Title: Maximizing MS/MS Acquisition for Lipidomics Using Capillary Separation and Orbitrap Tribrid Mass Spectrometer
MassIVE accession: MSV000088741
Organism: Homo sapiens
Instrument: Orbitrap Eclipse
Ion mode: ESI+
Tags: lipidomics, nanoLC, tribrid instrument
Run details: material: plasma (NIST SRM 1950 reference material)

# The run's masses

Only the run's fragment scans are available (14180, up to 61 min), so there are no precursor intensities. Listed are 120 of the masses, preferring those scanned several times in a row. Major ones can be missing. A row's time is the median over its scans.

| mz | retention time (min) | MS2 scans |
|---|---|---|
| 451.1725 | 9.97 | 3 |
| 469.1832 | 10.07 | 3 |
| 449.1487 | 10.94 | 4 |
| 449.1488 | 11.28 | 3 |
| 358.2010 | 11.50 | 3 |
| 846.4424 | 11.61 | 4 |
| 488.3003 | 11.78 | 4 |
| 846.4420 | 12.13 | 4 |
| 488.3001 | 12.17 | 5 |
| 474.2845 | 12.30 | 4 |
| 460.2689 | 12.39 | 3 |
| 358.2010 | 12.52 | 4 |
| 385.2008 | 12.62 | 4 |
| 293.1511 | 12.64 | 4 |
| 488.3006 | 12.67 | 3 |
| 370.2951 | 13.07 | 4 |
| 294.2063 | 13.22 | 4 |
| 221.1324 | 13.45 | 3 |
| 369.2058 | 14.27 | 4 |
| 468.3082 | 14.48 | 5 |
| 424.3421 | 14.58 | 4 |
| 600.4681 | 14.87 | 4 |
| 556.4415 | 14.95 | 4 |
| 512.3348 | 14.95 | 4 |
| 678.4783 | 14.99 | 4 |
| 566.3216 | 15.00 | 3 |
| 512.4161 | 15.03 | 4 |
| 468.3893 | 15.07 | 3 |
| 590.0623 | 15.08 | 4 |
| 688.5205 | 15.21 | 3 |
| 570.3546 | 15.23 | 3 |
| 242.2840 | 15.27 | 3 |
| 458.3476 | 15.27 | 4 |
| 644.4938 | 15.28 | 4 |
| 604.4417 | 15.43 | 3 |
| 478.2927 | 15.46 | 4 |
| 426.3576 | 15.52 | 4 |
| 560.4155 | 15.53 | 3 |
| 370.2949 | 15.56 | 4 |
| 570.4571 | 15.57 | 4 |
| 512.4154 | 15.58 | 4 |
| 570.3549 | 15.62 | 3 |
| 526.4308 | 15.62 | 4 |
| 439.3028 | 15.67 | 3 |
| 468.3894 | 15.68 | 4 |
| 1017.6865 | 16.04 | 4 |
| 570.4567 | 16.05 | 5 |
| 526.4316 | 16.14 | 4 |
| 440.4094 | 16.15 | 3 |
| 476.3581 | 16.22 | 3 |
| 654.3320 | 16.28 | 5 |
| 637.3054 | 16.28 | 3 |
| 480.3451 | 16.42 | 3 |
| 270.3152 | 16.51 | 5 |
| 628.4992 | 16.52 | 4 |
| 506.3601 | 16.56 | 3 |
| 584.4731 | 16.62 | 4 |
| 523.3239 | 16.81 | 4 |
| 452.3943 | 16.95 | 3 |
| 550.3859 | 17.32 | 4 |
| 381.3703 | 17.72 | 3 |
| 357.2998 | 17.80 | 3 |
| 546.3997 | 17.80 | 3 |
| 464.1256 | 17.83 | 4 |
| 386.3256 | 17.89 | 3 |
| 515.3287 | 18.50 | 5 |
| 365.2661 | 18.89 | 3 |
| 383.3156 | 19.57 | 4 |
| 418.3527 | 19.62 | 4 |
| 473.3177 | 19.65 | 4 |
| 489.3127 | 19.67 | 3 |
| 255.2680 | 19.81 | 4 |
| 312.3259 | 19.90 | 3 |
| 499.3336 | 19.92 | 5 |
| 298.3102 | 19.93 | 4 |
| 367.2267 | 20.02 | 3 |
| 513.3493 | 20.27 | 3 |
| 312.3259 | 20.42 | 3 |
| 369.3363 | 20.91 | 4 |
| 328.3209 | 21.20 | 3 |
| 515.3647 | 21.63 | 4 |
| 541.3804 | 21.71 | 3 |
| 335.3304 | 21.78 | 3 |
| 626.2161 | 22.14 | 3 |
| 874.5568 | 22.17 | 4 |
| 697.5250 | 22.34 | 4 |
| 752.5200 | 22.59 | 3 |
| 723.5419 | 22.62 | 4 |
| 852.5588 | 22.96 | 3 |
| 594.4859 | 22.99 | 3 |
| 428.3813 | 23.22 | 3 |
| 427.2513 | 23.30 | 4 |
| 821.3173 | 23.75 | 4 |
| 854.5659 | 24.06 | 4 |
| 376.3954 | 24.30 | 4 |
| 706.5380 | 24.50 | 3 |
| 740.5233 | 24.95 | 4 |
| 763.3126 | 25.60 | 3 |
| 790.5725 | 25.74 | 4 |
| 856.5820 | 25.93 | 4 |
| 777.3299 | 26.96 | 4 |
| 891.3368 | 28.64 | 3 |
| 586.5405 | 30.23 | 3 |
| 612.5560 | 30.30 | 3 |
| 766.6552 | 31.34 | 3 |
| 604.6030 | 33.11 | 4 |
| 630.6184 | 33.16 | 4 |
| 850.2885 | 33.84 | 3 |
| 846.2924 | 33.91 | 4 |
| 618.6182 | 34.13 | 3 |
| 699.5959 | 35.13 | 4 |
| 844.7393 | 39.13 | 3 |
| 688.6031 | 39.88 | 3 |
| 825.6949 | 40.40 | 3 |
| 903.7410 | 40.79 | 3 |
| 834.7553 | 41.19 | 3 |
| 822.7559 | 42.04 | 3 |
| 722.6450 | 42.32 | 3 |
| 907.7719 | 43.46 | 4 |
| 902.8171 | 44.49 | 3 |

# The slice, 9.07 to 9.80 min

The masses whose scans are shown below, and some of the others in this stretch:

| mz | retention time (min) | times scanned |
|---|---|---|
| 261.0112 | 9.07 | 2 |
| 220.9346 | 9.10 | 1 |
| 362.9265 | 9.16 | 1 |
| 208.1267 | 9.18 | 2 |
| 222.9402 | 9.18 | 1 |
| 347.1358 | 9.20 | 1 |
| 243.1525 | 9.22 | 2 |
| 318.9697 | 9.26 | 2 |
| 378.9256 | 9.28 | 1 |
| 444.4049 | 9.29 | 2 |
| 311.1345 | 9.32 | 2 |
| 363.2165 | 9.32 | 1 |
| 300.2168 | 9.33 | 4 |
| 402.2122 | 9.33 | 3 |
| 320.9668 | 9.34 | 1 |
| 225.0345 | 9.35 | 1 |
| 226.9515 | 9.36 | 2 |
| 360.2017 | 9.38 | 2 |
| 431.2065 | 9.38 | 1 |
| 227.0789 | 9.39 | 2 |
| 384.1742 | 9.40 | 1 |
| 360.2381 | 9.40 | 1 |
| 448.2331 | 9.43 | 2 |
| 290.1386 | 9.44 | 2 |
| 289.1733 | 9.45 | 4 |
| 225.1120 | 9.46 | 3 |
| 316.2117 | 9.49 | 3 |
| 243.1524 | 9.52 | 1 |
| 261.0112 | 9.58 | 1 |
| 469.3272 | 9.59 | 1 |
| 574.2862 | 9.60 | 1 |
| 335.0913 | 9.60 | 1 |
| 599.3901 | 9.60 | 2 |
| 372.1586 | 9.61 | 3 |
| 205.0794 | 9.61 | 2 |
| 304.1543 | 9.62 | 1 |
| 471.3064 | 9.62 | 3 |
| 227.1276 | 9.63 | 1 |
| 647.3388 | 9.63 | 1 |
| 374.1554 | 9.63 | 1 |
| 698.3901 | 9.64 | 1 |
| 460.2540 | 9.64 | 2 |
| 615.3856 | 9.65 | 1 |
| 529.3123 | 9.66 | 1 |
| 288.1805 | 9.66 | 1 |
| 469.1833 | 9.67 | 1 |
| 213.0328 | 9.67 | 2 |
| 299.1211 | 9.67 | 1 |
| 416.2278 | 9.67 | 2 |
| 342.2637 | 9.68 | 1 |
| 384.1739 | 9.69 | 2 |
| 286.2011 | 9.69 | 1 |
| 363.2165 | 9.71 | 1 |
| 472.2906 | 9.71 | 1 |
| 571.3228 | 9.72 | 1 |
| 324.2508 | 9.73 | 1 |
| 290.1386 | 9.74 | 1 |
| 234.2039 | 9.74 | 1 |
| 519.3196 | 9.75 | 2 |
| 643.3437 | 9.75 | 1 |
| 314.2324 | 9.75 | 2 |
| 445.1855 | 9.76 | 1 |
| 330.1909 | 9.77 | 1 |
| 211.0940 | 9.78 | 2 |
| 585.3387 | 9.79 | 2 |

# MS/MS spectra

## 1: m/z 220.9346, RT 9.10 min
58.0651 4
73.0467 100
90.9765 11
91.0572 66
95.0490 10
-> Reads as siloxane background ion.

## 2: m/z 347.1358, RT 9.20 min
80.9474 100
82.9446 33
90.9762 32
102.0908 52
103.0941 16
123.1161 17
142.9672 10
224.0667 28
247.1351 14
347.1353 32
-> By mass alone: 123.1161 C9H15+, 102.0908 C5H12NO+. No confident formula. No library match.

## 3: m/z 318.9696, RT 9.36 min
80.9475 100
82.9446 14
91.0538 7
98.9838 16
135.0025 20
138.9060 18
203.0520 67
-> Reads as inorganic or metal-containing ion. A better scan would help confirm this.

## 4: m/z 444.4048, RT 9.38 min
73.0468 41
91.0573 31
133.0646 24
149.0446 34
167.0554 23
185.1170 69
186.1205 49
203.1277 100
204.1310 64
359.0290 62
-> Likely formula C26H50O4 ([M+NH4]+, ion C26H54NO4+). Much of the strong signal is not assigned to this ion.

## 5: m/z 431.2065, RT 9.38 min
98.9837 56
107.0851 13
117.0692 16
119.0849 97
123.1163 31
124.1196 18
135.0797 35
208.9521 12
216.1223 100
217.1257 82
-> By mass alone: 135.0797 C9H11O+, 123.1163 C9H15+, 119.0849 C9H11+, 117.0692 C9H9+, 107.0851 C8H11+. No confident formula. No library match.

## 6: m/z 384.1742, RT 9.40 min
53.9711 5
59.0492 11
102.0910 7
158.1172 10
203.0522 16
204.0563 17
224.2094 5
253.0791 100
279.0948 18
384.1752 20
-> [M+H]+ of C21H25N3O2S, probably Quetiapine, OCCOCCN1CCN(C2=Nc3ccccc3Sc3ccccc32)CC1. Likely class: Benzothiazepines.
Candidates for C21H25N3O2S [M+H]+, with the chance of each: Quetiapine, OCCOCCN1CCN(C2=Nc3ccccc3Sc3ccccc32)CC1 (71%) | other (29%)
Fragment ions: m/z 384.1752 C21H26N3O2S+ precursor | m/z 279.0948 C17H15N2S+ | m/z 253.0791 C15H13N2S+ | m/z 204.0563 C15H8O+• | m/z 203.0522 C12H11OS+ | m/z 158.1172 C8H16NO2+ | m/z 102.0910 C5H12NO+ | m/z 59.0492 C3H7O+

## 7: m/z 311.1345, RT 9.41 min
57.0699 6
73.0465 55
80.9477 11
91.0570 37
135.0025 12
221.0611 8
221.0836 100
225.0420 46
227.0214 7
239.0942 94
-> Reads as siloxane background ion.

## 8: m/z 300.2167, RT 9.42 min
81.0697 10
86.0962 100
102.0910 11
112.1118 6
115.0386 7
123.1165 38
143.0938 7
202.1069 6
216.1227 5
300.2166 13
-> Best ion formula, uncertain: C16H30NO4+.
Candidates for C16H29NO4 [M+H]+, with the chance of each: CC(=O)CCC(=O)OC1CC(C)(C)N(CCO)C(C)(C)C1 (4%) | CCN1C(C)(C)CC(OC(=O)CCCC(=O)O)CC1(C)C (in silico) (4%) | CCN1C(C)(C)CC(OC(=O)CCC(=O)OC)CC1(C)C (3%) | other (89%)
Fragment ions: m/z 300.2166 C16H30NO4+ precursor | m/z 216.1227 C10H18NO4+ | m/z 202.1069 C9H16NO4+ | m/z 123.1165 C9H15+ | m/z 115.0386 C5H7O3+ | m/z 112.1118 C7H14N+ | m/z 102.0910 C5H12NO+ | m/z 86.0962 C5H12N+ | m/z 81.0697 C6H9+

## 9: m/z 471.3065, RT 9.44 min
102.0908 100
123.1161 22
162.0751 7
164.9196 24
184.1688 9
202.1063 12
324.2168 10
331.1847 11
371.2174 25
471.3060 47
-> Tentative formulas, best first: C24H43N2O7+ 0.54. Assuming C24H43N2O7+: assigned product ions: 371.2174 C18H31N2O6+, 331.1847 C15H27N2O6+, 324.2168 C18H30NO4+, 202.1063 C9H16NO4+, 184.1688 C11H22NO+, 162.0751 C6H12NO4+, 123.1161 C9H15+, 102.0908 C5H12NO+. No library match.

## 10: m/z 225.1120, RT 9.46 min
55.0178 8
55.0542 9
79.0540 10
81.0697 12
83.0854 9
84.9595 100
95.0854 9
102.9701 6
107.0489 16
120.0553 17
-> Best ion formula, uncertain: C12H17O4+. Much of the strong signal is not assigned to this ion.

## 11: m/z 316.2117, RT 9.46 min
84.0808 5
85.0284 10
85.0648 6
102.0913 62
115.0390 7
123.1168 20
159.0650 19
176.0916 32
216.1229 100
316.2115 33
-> Tentatively COC(=O)CCC(=O)OCCN1C(C)(C)CC(O)CC1(C)C (C16H29NO5, [M+H]+).
Candidates for C16H29NO5 [M+H]+, with the chance of each: COC(=O)CCC(=O)OCCN1C(C)(C)CC(O)CC1(C)C (50%) | C=C(CC(=O)OC)OOCCN1C(C)(C)CC(O)CC1(C)C (6%) | COC(=O)CCC(=O)OCCN1C(C)(C)CCC(O)C1(C)C (3%) | other (41%)
Fragment ions: m/z 316.2115 C16H30NO5+ precursor | m/z 216.1229 C10H18NO4+ | m/z 176.0916 C7H14NO4+ | m/z 159.0650 C7H11O4+ | m/z 123.1168 C9H15+ | m/z 115.0390 C5H7O3+ | m/z 102.0913 C5H12NO+ | m/z 85.0648 C5H9O+ | m/z 85.0284 C4H5O2+ | m/z 84.0808 C5H10N+

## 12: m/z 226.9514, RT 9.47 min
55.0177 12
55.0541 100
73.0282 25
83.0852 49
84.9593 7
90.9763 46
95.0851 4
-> No confident formula. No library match.

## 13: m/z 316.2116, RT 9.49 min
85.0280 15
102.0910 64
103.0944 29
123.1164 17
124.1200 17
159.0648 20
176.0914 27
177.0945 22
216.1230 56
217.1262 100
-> Ion formula C16H30NO5+; adduct and structure open.
Fragment ions: m/z 216.1230 C10H18NO4+ | m/z 176.0914 C7H14NO4+ | m/z 159.0648 C7H11O4+ | m/z 123.1164 C9H15+ | m/z 102.0910 C5H12NO+ | m/z 85.0280 C4H5O2+

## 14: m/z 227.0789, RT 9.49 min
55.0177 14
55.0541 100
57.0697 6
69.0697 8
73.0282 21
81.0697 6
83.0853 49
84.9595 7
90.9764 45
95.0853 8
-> By mass alone: 95.0853 C7H11+, 81.0697 C6H9+, 73.0282 C3H5O2+, 69.0697 C5H9+, 57.0697 C4H9+, 55.0541 C4H7+, 55.0177 C3H3O+. No confident formula. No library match.

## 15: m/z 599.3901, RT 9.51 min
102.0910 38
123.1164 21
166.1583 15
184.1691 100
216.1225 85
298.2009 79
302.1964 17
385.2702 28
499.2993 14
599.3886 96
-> Tentative formulas, best first: C31H55N2O9+ 0.60. Assuming C31H55N2O9+: assigned product ions: 499.2993 C25H43N2O8+, 302.1964 C15H28NO5+, 298.2009 C16H28NO4+, 216.1225 C10H18NO4+, 184.1691 C11H22NO+, 166.1583 C11H20N+, 123.1164 C9H15+, 102.0910 C5H12NO+. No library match.

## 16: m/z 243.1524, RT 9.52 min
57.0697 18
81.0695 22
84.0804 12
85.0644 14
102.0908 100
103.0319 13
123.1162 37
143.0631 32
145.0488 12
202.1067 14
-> Likely formula C12H22N2OS ([M+H]+, ion C12H23N2OS+).
Fragment ions: m/z 143.0631 C6H11N2S+ | m/z 123.1162 C9H15+ | m/z 103.0319 C3H7N2S+ | m/z 102.0908 C5H12NO+ | m/z 85.0644 C5H9O+ | m/z 84.0804 C5H10N+ | m/z 81.0695 C6H9+ | m/z 57.0697 C4H9+

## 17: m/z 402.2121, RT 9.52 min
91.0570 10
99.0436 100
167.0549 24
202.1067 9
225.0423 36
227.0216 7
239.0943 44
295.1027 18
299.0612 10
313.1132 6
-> Reads as siloxane background ion.

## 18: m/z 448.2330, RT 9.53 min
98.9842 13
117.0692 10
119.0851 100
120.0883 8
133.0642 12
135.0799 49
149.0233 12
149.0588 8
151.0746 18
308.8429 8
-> Best ion formula, uncertain: C24H34NO7+.
Fragment ions: m/z 151.0746 C9H11O2+ | m/z 149.0588 C9H9O2+ | m/z 149.0233 C8H5O3+ | m/z 135.0799 C9H11O+ | m/z 133.0642 C9H9O+ | m/z 119.0851 C9H11+ | m/z 117.0692 C9H9+

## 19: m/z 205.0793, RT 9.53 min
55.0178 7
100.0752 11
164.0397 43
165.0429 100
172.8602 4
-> Best ion formula, uncertain: C11H13N2S+. The call may need more than this one scan. Much of the strong signal is not assigned to this ion.

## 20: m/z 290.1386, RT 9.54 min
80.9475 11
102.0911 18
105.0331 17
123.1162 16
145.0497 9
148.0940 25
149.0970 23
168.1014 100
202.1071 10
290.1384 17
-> Tentatively Benzoylecgonine, CN1C2CCC1C(C(=O)O)C(OC(=O)c1ccccc1)C2 (C16H19NO4, [M+H]+).
Candidates for C16H19NO4 [M+H]+, with the chance of each: Benzoylecgonine, CN1C2CCC1C(C(=O)O)C(OC(=O)c1ccccc1)C2 (57%) | Norcocaine, COC(=O)C1C2CCC(CC1OC(=O)c1ccccc1)N2 (21%) | other (22%)
Fragment ions: m/z 290.1384 C16H20NO4+ precursor | m/z 202.1071 C9H16NO4+ | m/z 168.1014 C9H14NO2+ | m/z 145.0497 C6H9O4+ | m/z 123.1162 C9H15+ | m/z 105.0331 C7H5O+ | m/z 102.0911 C5H12NO+

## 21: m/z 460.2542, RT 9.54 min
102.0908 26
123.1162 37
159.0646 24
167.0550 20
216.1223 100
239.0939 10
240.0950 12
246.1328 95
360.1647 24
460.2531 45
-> Likely formula C22H37NO9 ([M+H]+, ion C22H38NO9+). A better scan would help confirm this.
Candidates for C22H37NO9 [M+H]+, with the chance of each: COC(=O)CCC(=O)OC1CC(C)(C)N(CCOC(=O)CCC(=O)OCCO)C(C)(C)C1 (in silico) (15%) | other (85%)
Fragment ions: m/z 460.2531 C22H38NO9+ precursor | m/z 360.1647 C16H26NO8+ | m/z 246.1328 C11H20NO5+ | m/z 239.0939 C15H13NO2+• | m/z 216.1223 C10H18NO4+ | m/z 167.0550 C5H11O6+ | m/z 159.0646 C7H11O4+ | m/z 123.1162 C9H15+ | m/z 102.0908 C5H12NO+

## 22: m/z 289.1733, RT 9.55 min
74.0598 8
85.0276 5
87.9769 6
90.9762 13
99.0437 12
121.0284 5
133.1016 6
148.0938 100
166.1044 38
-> By mass alone: 85.0276 C4H5O2+, 74.0598 C3H8NO+. No confident formula. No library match.

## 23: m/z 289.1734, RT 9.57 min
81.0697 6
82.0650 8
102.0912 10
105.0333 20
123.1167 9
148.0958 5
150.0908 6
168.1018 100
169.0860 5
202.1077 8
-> By mass alone: 123.1167 C9H15+, 102.0912 C5H12NO+, 82.0650 C5H8N+, 81.0697 C6H9+. No confident formula. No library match.

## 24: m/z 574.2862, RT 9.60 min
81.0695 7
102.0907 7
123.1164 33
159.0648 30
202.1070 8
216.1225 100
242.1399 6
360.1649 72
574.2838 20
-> Best ion formula, uncertain: C27H44NO12+.
Fragment ions: m/z 574.2838 C27H44NO12+ precursor | m/z 360.1649 C16H26NO8+ | m/z 216.1225 C10H18NO4+ | m/z 202.1070 C9H16NO4+ | m/z 159.0648 C7H11O4+ | m/z 123.1164 C9H15+ | m/z 102.0907 C5H12NO+ | m/z 81.0695 C6H9+

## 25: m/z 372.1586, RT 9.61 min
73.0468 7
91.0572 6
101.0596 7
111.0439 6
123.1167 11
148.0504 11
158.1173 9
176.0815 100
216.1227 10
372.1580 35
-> [M+H]+ of C19H22ClN5O, probably Trazodone, O=c1n(CCCN2CCN(c3cccc(Cl)c3)CC2)nc2ccccn12. A better scan would help confirm this.
Candidates for C19H22ClN5O [M+H]+, with the chance of each: Trazodone, O=c1n(CCCN2CCN(c3cccc(Cl)c3)CC2)nc2ccccn12 (86%) | other (14%)
Fragment ions: m/z 372.1580 C19H23ClN5O+ precursor | m/z 176.0815 C9H10N3O+ | m/z 148.0504 C7H6N3O+ | m/z 123.1167 C9H15+

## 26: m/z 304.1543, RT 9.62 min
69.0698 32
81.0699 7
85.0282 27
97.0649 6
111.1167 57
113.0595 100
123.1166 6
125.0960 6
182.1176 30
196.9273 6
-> Ion formula C17H22NO4+; adduct and structure open.
Fragment ions: m/z 182.1176 C10H16NO2+ | m/z 125.0960 C8H13O+ | m/z 123.1166 C9H15+ | m/z 113.0595 C6H9O2+ | m/z 111.1167 C8H15+ | m/z 97.0649 C6H9O+ | m/z 85.0282 C4H5O2+ | m/z 81.0699 C6H9+ | m/z 69.0698 C5H9+

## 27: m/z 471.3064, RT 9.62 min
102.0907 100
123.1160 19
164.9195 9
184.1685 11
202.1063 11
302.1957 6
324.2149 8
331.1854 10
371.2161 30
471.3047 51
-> Tentative formulas, best first: C24H43N2O7+ 0.55. Assuming C24H43N2O7+: fragments: 371.2161 C18H31N2O6+, 331.1854 C15H27N2O6+, 324.2149 C18H30NO4+, 302.1957 C15H28NO5+, 202.1063 C9H16NO4+, 184.1685 C11H22NO+, 123.1160 C9H15+, 102.0907 C5H12NO+. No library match.

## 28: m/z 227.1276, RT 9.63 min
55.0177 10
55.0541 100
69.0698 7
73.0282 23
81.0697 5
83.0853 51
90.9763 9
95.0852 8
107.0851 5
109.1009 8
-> Tentatively 1,6-Bis(acryloyloxy)hexane, C=CC(=O)OCCCCCCOC(=O)C=C or a related isomer (C12H18O4, [M+H]+).
Candidates for C12H18O4 [M+H]+, with the chance of each: 1,6-Bis(acryloyloxy)hexane, C=CC(=O)OCCCCCCOC(=O)C=C (18%) | (3-methyl-5-prop-2-enoyloxypentyl) prop-2-enoate, C=CC(=O)OCCC(C)CCOC(=O)C=C (4%) | other (78%)
Fragment ions: m/z 109.1009 C8H13+ | m/z 107.0851 C8H11+ | m/z 95.0852 C7H11+ | m/z 83.0853 C6H11+ | m/z 81.0697 C6H9+ | m/z 73.0282 C3H5O2+ | m/z 69.0698 C5H9+ | m/z 55.0541 C4H7+ | m/z 55.0177 C3H3O+

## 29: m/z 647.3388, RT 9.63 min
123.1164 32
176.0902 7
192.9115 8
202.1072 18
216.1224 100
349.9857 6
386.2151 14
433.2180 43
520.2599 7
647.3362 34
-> By mass alone: 123.1164 C9H15+. No confident formula. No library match.

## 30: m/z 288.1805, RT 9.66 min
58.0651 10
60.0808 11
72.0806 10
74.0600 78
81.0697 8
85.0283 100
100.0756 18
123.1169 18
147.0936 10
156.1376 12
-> acylcarnitine; CAR 7:1;O; C14H25NO5; [M+H]+.
Fragment ions: m/z 156.1376 C9H18NO+ | m/z 123.1169 C9H15+ | m/z 100.0756 C5H10NO+ | m/z 85.0283 C4H5O2+ | m/z 81.0697 C6H9+ | m/z 74.0600 C3H8NO+ | m/z 72.0806 C4H10N+ | m/z 60.0808 C3H10N+ | m/z 58.0651 C3H8N+

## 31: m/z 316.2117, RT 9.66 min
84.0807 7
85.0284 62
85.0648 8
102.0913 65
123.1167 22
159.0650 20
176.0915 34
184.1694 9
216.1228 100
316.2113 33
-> Level 3: CAR 9:1;O | C16H29NO5 | [M+H]+.
Fragment ions: m/z 316.2113 C16H30NO5+ precursor | m/z 216.1228 C10H18NO4+ | m/z 184.1694 C11H22NO+ | m/z 176.0915 C7H14NO4+ | m/z 159.0650 C7H11O4+ | m/z 123.1167 C9H15+ | m/z 102.0913 C5H12NO+ | m/z 85.0648 C5H9O+ | m/z 85.0284 C4H5O2+ | m/z 84.0807 C5H10N+

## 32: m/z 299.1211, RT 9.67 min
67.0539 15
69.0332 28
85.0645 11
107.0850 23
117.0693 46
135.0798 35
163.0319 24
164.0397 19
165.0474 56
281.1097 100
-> Likely formula C17H18N2OS ([M+H]+, ion C17H19N2OS+). A better scan would help confirm this.
Candidates for C17H18N2OS [M+H]+, with the chance of each: Cc1ccc2nc(SCC(C)(O)c3ccccc3)[nH]c2c1 (19%) | other (81%)
Fragment ions: m/z 281.1097 C17H17N2S+ | m/z 165.0474 C8H9N2S+ | m/z 164.0397 C8H8N2S+• | m/z 163.0319 C8H7N2S+ | m/z 135.0798 C9H11O+ | m/z 117.0693 C9H9+ | m/z 107.0850 C8H11+ | m/z 85.0645 C5H9O+ | m/z 69.0332 C4H5O+ | m/z 67.0539 C5H7+

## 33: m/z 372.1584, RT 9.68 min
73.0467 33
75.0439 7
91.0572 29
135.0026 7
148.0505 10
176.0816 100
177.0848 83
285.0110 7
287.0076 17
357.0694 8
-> C19H22ClN5O, seen as [M+H]+; assigned to Trazodone, O=c1n(CCCN2CCN(c3cccc(Cl)c3)CC2)nc2ccccn12. Much of the strong signal is not assigned to this ion.

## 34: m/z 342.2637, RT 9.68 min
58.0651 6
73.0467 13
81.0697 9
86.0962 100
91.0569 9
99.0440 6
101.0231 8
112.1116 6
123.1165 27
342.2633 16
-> Ion formula C19H36NO4+; adduct and structure open.
Fragment ions: m/z 342.2633 C19H36NO4+ precursor | m/z 123.1165 C9H15+ | m/z 112.1116 C7H14N+ | m/z 101.0231 C4H5O3+ | m/z 99.0440 C5H7O2+ | m/z 86.0962 C5H12N+ | m/z 81.0697 C6H9+ | m/z 58.0651 C3H8N+

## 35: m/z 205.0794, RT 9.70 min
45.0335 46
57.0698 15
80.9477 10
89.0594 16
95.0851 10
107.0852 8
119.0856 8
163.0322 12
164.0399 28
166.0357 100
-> Best ion formula, uncertain: C11H13N2S+. The call may need more than this one scan. Much of the strong signal is not assigned to this ion.

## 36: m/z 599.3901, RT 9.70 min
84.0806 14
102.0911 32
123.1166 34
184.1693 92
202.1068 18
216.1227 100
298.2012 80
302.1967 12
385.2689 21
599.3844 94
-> Tentative formulas, best first: C31H55N2O9+ 0.58. Assuming C31H55N2O9+: peaks explained: 385.2689 C20H37N2O5+, 298.2012 C16H28NO4+, 216.1227 C10H18NO4+, 202.1068 C9H16NO4+, 184.1693 C11H22NO+, 123.1166 C9H15+, 102.0911 C5H12NO+, 84.0806 C5H10N+. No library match.

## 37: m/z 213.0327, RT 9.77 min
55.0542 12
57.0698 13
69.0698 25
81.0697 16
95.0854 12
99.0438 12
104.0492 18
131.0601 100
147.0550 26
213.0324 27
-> Likely formula C8H8N2O3S ([M+H]+, ion C8H9N2O3S+).
Candidates for C8H8N2O3S [M+H]+, with the chance of each: 6-methyl-1H-benzimidazole-2-sulfonic acid, Cc1ccc2nc(S(=O)(=O)O)[nH]c2c1 (11%) | 4-methyl-1H-benzimidazole-2-sulfonic acid, Cc1cccc2[nH]c(S(=O)(=O)O)nc12 (5%) | other (84%)
Fragment ions: m/z 213.0324 C8H9N2O3S+ precursor | m/z 147.0550 C8H7N2O+ | m/z 131.0601 C8H7N2+ | m/z 104.0492 C7H6N+ | m/z 99.0438 C5H7O2+ | m/z 81.0697 C6H9+ | m/z 69.0698 C5H9+ | m/z 55.0542 C4H7+

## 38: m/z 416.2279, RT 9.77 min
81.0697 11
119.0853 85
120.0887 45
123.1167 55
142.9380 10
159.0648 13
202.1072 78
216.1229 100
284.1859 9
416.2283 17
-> Likely formula C20H33NO8 ([M+H]+, ion C20H34NO8+). A better scan would help confirm this.
Fragment ions: m/z 416.2283 C20H34NO8+ precursor | m/z 216.1229 C10H18NO4+ | m/z 202.1072 C9H16NO4+ | m/z 159.0648 C7H11O4+ | m/z 123.1167 C9H15+ | m/z 119.0853 C9H11+ | m/z 81.0697 C6H9+

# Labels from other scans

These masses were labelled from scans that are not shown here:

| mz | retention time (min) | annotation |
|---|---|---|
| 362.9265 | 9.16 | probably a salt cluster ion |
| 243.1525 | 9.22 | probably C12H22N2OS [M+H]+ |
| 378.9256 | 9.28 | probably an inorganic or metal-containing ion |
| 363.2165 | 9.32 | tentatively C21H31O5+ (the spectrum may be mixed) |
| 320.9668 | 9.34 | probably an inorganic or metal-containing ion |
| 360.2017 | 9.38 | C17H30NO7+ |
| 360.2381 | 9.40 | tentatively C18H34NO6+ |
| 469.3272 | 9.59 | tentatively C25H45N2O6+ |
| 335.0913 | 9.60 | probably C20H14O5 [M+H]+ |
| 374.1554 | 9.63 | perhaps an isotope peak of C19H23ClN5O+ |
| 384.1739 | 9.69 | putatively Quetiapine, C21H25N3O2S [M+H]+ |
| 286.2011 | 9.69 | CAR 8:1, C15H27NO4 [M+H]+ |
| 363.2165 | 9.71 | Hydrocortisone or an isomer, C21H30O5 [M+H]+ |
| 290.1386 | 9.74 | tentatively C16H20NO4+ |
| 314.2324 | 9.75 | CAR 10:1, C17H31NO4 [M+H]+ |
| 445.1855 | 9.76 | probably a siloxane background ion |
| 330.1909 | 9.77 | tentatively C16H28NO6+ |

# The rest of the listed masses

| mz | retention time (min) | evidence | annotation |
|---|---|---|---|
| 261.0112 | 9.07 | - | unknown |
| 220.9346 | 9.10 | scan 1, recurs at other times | probably a siloxane background ion (perhaps background, or a peak's tail) |
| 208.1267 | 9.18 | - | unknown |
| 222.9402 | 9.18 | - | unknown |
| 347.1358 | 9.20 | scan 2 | unknown |
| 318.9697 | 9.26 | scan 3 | probably an inorganic or metal-containing ion |
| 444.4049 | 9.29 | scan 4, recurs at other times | probably C26H50O4 [M+NH4]+ (the spectrum may be mixed) (perhaps background, or a peak's tail) |
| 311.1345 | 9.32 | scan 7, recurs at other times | probably a siloxane background ion (perhaps background, or a peak's tail) |
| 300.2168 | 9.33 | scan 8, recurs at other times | tentatively C16H30NO4+ (perhaps background, or a peak's tail) |
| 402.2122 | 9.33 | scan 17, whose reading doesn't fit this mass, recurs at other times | unknown (perhaps background, or a peak's tail) |
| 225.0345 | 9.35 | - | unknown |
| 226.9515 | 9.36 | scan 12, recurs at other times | unknown (perhaps background, or a peak's tail) |
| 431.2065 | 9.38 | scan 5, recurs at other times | unknown (perhaps background, or a peak's tail) |
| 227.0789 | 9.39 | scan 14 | unknown |
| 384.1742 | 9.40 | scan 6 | likely Quetiapine, C21H25N3O2S [M+H]+ |
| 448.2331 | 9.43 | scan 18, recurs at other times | tentatively C24H34NO7+ (perhaps background, or a peak's tail) |
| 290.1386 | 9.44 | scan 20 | tentatively Benzoylecgonine, C16H19NO4 [M+H]+ |
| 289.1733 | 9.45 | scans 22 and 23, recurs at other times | unknown (perhaps background, or a peak's tail) |
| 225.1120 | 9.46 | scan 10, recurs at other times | tentatively C12H17O4+ (the spectrum may be mixed) (perhaps background, or a peak's tail) |
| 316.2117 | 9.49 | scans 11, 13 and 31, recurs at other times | CAR 9:1;O, C16H29NO5 [M+H]+ (perhaps background, or a peak's tail) |
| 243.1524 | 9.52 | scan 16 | probably C12H22N2OS [M+H]+ |
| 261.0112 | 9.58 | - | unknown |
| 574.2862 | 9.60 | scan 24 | tentatively C27H44NO12+ |
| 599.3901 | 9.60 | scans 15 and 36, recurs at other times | unknown (perhaps background, or a peak's tail) |
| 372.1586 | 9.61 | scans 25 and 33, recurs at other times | likely Trazodone, C19H22ClN5O [M+H]+ (perhaps background, or a peak's tail) |
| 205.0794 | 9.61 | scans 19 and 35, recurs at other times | tentatively C11H13N2S+ (the spectrum may be mixed) (perhaps background, or a peak's tail) |
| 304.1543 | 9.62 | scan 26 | C17H22NO4+ |
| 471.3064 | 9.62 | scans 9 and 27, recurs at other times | unknown (perhaps background, or a peak's tail) |
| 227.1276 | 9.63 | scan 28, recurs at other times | tentatively 1,6-Bis(acryloyloxy)hexane or an isomer, C12H18O4 [M+H]+, usually a lab contaminant (perhaps background, or a peak's tail) |
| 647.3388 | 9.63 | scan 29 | unknown |
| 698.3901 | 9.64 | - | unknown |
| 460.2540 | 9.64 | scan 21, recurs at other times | probably C22H37NO9 [M+H]+ (perhaps background, or a peak's tail) |
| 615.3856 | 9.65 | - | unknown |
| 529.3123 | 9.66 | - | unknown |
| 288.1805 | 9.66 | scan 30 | CAR 7:1;O, C14H25NO5 [M+H]+ |
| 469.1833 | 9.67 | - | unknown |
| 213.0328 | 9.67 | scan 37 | probably C8H8N2O3S [M+H]+ |
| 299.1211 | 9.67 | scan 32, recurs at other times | probably C17H18N2OS [M+H]+ (perhaps background, or a peak's tail) |
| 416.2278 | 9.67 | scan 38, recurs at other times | probably C20H33NO8 [M+H]+ (perhaps background, or a peak's tail) |
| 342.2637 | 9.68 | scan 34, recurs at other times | C19H36NO4+ (perhaps background, or a peak's tail) |
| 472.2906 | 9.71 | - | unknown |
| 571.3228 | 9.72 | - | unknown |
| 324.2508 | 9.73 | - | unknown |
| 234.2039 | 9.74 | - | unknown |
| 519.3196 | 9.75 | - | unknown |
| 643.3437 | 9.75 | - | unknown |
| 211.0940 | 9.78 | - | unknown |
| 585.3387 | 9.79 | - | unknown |